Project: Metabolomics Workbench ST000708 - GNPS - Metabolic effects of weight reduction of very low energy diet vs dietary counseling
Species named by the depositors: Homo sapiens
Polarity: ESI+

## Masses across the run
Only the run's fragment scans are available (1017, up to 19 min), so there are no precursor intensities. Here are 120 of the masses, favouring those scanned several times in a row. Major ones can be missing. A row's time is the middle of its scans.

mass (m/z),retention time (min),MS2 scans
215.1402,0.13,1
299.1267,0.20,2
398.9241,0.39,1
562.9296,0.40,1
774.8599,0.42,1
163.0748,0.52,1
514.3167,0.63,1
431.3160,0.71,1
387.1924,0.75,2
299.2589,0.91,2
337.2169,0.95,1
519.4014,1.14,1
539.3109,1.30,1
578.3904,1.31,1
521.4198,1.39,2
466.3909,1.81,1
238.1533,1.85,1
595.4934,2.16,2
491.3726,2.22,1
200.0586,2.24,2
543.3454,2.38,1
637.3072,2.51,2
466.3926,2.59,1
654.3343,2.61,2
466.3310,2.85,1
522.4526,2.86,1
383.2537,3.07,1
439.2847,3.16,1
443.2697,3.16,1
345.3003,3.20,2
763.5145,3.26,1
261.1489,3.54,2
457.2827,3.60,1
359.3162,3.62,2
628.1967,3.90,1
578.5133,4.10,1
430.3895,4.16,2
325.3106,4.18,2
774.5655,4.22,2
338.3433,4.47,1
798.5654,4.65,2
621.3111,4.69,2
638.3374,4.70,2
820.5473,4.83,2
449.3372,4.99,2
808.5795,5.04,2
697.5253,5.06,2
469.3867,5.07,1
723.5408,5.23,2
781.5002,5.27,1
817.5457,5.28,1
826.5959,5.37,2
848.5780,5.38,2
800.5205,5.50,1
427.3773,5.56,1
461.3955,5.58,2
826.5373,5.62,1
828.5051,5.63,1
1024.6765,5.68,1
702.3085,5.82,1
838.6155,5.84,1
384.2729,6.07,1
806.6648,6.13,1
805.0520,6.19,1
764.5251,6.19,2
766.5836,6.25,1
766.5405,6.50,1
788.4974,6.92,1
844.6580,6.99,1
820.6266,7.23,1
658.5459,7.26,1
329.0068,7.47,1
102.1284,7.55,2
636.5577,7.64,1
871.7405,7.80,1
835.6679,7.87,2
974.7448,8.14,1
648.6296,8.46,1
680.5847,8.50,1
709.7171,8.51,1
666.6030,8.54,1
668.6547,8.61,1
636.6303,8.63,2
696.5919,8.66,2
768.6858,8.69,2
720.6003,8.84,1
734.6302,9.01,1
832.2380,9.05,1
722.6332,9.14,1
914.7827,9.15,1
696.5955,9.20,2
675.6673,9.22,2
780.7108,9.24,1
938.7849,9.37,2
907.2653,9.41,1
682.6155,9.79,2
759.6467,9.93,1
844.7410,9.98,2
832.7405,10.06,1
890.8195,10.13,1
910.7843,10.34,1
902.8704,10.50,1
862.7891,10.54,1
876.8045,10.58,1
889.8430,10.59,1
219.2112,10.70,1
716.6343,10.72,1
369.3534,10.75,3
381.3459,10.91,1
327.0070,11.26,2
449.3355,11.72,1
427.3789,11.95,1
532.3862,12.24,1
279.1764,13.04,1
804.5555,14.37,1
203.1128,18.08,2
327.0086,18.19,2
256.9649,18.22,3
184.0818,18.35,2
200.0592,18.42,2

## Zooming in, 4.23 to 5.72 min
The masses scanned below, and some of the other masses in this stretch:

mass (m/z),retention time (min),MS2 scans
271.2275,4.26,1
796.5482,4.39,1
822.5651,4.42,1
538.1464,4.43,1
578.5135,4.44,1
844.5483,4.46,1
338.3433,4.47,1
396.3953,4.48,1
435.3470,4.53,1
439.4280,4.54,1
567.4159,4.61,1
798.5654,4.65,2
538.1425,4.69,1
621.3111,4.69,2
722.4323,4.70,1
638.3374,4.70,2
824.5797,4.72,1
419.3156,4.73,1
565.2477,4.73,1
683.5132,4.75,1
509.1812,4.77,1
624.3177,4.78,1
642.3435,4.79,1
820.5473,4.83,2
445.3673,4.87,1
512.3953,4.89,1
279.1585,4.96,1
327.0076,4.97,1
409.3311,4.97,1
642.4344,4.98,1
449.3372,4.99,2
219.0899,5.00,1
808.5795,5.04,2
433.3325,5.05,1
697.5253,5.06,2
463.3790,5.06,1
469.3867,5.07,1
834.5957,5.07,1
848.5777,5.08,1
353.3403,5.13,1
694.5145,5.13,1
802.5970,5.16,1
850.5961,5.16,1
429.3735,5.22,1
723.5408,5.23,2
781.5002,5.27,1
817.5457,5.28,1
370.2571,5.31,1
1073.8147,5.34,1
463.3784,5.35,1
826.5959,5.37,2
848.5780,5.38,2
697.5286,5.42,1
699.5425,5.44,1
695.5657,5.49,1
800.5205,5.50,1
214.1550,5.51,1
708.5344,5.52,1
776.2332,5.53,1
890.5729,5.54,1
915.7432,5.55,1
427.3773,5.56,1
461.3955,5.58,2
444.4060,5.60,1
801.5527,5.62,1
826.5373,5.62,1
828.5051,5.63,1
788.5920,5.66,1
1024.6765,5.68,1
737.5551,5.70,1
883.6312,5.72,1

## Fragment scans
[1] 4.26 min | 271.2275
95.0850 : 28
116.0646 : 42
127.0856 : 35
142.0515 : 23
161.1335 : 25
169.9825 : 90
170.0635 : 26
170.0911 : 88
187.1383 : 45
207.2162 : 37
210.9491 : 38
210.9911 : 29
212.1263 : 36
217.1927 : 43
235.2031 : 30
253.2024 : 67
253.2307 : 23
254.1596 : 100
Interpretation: Ion formula probably C16H31O3+. This spectrum alone may not be enough to confirm it.

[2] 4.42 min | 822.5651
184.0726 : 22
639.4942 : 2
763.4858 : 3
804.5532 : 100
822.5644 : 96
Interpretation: Probably PC 38:6;O, C46H80NO9P, as [M+H]+.
Annotated peaks: 184.0726 C5H15NO4P+; 804.5532 C46H79NO8P+ (loss of H2O); 822.5644 precursor

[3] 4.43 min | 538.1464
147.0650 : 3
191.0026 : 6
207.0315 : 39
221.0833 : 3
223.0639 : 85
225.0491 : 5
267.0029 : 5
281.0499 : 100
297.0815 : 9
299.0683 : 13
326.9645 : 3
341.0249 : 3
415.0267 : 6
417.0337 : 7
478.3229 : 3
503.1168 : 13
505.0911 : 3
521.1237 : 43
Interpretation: Reads as siloxane background ion.

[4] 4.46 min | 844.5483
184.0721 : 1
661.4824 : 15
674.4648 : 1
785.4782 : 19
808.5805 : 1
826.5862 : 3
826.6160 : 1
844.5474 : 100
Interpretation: Comes out with scan 2, and the two masses fit one molecule, C46H80NO9P, as [M+H]+ there and [M+Na]+ here. So this ion is probably C46H80NNaO9P+.

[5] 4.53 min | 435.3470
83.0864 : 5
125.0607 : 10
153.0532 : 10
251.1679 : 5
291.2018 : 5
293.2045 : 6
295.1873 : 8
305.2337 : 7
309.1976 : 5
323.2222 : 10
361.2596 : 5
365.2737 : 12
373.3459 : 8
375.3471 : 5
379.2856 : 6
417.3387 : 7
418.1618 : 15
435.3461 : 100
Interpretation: Ion formula probably C27H47O4+. This scan alone may not settle the call.

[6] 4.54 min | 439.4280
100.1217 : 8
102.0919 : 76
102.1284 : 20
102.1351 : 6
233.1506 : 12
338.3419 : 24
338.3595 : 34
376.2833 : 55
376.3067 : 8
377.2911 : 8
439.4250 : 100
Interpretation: By mass alone: 102.1284 C6H16N+, 102.0919 C5H12NO+.

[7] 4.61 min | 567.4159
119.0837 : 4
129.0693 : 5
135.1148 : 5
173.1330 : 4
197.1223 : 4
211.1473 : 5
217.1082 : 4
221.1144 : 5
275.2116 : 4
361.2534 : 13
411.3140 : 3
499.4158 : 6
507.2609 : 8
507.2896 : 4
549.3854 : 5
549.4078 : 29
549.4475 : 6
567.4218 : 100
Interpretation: By mass alone: 173.1330 C13H17+, 129.0693 C10H9+.

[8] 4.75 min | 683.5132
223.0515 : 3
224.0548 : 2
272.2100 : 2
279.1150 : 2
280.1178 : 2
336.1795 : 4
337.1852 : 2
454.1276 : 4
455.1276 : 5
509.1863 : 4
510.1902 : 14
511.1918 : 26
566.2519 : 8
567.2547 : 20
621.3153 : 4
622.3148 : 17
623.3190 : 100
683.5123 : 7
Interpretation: Ion formula probably C36H73N2NaO6P+. Some main peaks are unassigned, so the spectrum may be mixed.

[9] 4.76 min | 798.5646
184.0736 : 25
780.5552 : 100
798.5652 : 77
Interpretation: Ion C44H81NO9P+, likely [M+H]+ of C44H80NO9P; structure open.
Annotated peaks: 184.0736 C5H15NO4P+; 780.5552 C44H79NO8P+ (loss of H2O); 798.5652 precursor

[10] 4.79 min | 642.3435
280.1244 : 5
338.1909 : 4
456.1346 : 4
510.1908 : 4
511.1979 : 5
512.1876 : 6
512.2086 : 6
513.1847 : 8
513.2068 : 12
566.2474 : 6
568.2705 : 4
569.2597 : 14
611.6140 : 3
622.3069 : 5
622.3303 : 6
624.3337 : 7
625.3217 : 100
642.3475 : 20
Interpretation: Unknown.

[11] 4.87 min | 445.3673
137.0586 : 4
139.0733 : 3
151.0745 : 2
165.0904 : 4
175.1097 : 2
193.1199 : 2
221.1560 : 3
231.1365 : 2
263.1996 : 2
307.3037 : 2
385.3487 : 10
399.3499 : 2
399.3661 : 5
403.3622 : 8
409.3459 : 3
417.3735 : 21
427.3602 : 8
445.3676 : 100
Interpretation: Composition C29H49O3+; not identified further. This scan alone may not settle the call.

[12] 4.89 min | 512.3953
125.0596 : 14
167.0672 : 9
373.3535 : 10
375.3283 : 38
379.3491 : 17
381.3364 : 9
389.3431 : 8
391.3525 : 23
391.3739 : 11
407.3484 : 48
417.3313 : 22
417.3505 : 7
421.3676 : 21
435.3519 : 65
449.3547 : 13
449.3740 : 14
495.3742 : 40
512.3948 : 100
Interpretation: Not annotated.

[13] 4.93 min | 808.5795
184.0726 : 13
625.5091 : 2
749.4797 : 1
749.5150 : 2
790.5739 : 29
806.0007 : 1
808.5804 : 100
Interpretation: Ion formula probably C46H81NO8P+. What was isolated is the M+2 isotope of that ion.

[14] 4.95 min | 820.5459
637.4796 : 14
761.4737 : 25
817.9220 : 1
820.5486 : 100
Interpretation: Ion formula probably C44H80NNaO9P+. Likely class: Glycerophospholipids.
Annotated peaks: 761.4737 C41H71NaO9P+ (loss of C3H9N); 820.5486 precursor

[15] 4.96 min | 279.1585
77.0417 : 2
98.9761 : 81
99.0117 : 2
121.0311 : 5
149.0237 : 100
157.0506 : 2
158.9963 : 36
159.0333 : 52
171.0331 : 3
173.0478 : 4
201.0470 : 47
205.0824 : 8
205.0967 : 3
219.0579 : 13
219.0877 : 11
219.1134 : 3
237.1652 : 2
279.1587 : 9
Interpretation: Reads as calcium adduct ion (CaC10H27N2O4+).

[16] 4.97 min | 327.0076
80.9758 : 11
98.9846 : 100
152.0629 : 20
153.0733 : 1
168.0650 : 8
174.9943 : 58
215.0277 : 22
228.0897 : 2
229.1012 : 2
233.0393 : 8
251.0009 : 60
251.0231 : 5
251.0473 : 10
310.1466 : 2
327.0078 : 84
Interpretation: Ion C9H19Cl3O4P+, likely [M+H]+ of C9H18Cl3O4P; structure open.

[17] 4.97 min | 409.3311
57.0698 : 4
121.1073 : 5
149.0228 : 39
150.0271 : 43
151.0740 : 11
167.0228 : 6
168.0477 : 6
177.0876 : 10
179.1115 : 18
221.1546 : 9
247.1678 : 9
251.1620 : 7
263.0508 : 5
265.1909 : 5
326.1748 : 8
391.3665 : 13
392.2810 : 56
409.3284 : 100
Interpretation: By mass alone: 57.0698 C4H9+.

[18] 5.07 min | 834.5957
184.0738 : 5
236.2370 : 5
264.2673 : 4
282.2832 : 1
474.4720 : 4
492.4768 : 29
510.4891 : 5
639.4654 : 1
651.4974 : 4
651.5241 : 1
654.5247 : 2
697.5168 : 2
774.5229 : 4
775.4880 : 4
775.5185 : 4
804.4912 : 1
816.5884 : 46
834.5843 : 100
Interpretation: Composition C44H84NO13+; not identified further.

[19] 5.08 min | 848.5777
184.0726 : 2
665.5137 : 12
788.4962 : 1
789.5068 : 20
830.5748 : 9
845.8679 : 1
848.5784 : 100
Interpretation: Probably PC 38:4;O, C46H84NO9P, as [M+Na]+.
Annotated peaks: 789.5068 C43H75NaO9P+ (loss of C3H9N); 848.5784 precursor

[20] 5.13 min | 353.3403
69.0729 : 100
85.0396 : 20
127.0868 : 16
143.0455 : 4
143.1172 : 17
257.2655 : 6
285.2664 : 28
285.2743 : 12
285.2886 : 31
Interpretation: By mass alone: 127.0868 C6H11N2O+, 85.0396 C3H5N2O+.

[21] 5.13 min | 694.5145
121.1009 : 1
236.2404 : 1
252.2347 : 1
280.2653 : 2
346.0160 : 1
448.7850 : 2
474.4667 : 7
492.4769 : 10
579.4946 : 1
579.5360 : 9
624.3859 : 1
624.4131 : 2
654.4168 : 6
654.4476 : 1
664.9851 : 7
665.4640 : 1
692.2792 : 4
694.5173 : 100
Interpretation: By mass alone: 121.1009 C9H13+.

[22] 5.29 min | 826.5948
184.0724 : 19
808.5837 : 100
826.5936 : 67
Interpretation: Ion C46H85NO9P+, likely [M+H]+ of C46H84NO9P; structure open.
Annotated peaks: 184.0724 C5H15NO4P+; 808.5837 C46H83NO8P+ (loss of H2O); 826.5936 precursor

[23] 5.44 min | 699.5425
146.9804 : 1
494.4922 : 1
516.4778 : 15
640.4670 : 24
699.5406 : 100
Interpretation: Ion C37H77N2NaO6P+, likely [M+Na]+ of C37H77N2O6P; structure open.
Annotated peaks: 640.4670 C34H68NNaO6P+ (loss of C3H9N); 699.5406 precursor

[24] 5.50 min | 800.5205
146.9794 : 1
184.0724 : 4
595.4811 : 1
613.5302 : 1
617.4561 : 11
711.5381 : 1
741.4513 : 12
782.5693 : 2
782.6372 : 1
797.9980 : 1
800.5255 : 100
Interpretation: Ion formula probably C44H76NNaO8P+.

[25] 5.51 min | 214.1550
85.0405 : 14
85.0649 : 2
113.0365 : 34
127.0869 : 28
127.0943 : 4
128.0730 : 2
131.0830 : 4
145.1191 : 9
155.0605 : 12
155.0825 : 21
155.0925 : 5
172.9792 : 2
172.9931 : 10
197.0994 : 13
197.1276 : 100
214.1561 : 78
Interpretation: Ion formula probably C10H20N3O2+. This spectrum alone may not be enough to confirm it.
Annotated peaks: 85.0405 C3H5N2O+; 127.0869 C6H11N2O+ (loss of C4H9NO); 155.0825 C7H11N2O2+ (loss of C3H9N); 197.1276 C10H17N2O2+ (loss of NH3); 214.1561 precursor

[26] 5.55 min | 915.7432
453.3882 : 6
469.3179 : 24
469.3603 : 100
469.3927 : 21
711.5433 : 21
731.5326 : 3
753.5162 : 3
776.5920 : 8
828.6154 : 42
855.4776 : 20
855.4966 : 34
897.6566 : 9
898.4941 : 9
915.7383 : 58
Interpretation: Ion formula probably C58H100NaO6+. This scan alone may not settle the call.

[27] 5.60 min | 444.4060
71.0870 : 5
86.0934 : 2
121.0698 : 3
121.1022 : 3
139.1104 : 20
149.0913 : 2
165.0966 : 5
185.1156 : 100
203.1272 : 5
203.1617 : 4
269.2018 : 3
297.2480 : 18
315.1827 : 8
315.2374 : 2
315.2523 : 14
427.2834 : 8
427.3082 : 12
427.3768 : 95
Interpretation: Composition C26H54NO4+; not identified further. This ion alone may not settle the call.

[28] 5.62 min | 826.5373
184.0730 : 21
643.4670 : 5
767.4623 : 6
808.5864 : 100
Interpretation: Composition C46H78NNaO8P+; not identified further. This scan alone may not settle the call.

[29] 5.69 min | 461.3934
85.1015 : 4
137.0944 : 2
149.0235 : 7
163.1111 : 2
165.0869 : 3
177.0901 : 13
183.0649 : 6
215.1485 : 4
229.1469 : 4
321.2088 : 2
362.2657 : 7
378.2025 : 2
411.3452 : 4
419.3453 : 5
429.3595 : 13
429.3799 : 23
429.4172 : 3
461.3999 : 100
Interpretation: Losses from the precursor: C3H6 to 419.3453. By mass alone: 85.1015 C6H13+.

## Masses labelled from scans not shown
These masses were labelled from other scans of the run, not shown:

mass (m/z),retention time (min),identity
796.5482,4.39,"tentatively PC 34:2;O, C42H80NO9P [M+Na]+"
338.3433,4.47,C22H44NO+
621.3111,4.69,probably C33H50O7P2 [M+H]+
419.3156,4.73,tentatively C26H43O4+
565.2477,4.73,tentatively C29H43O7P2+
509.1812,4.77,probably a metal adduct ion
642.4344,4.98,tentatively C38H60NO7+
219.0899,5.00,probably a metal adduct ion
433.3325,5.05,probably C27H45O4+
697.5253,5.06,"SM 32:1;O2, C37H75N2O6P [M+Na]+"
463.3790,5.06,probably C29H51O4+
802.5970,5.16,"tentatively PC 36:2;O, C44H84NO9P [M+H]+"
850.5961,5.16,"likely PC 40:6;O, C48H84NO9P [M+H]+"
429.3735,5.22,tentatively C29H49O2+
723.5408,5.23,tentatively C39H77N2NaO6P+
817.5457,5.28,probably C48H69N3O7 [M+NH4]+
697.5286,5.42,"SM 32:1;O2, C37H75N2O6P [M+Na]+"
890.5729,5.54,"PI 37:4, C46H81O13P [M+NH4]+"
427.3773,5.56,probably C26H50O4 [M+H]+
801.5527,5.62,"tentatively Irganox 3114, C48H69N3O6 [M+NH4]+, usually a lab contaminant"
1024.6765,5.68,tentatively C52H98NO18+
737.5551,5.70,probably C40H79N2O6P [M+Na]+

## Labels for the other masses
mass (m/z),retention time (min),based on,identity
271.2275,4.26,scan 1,tentatively C16H31O3+
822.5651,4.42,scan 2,"likely PC 38:6;O, C46H80NO9P [M+H]+"
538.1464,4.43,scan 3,probably a siloxane background ion
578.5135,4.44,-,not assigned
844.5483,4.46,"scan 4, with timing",probably [M+Na]+ of the molecule that gives 822.5651 (likely PC 38:6;O)
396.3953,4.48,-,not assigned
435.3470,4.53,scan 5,tentatively C27H47O4+
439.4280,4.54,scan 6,not assigned
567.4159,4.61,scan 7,not assigned
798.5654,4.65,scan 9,probably C44H80NO9P [M+H]+
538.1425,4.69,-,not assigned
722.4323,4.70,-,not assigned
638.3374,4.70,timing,probably [M+NH4]+ of the molecule that gives 621.3111 (C33H50O7P2)
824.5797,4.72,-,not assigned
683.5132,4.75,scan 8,tentatively C36H73N2NaO6P+ (the spectrum may be mixed)
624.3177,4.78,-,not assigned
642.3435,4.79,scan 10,not assigned
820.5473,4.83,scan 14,tentatively C44H80NNaO9P+
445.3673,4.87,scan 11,probably C29H49O3+
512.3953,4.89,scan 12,not assigned
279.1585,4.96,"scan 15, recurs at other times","probably a calcium adduct ion (perhaps background, or a peak's tail)"
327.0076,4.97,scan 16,probably C9H18Cl3O4P [M+H]+
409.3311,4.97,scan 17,not assigned
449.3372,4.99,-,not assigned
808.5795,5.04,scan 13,perhaps an isotope peak of C46H81NO8P+
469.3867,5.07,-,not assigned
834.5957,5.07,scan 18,probably C44H84NO13+
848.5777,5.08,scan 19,"likely PC 38:4;O, C46H84NO9P [M+Na]+"
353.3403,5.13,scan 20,not assigned
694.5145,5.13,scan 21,not assigned
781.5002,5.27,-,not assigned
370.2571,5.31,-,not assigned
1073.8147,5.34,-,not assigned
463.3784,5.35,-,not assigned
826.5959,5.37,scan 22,probably C46H84NO9P [M+H]+
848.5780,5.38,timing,probably [M+Na]+ of the molecule that gives 826.5959 (C46H84NO9P)
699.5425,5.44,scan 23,probably C37H77N2O6P [M+Na]+
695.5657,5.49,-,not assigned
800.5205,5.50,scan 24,tentatively C44H76NNaO8P+
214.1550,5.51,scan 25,tentatively C10H20N3O2+
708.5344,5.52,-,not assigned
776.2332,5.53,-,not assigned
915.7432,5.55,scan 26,tentatively C58H100NaO6+
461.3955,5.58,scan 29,not assigned
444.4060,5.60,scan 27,probably C26H54NO4+
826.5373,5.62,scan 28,probably C46H78NNaO8P+
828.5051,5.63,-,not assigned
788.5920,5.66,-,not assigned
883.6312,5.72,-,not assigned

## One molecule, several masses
- At 4.42 min, 2 masses probably come from one molecule, likely PC 38:6;O (C46H80NO9P): 822.5651 [M+H]+ and 844.5483 [M+Na]+.
- At 4.69 min, 2 masses probably come from one molecule, C33H50O7P2: 621.3111 [M+H]+ and 638.3374 [M+NH4]+.
- At 5.37 min, 2 masses probably come from one molecule, C46H84NO9P: 826.5959 [M+H]+ and 848.5780 [M+Na]+.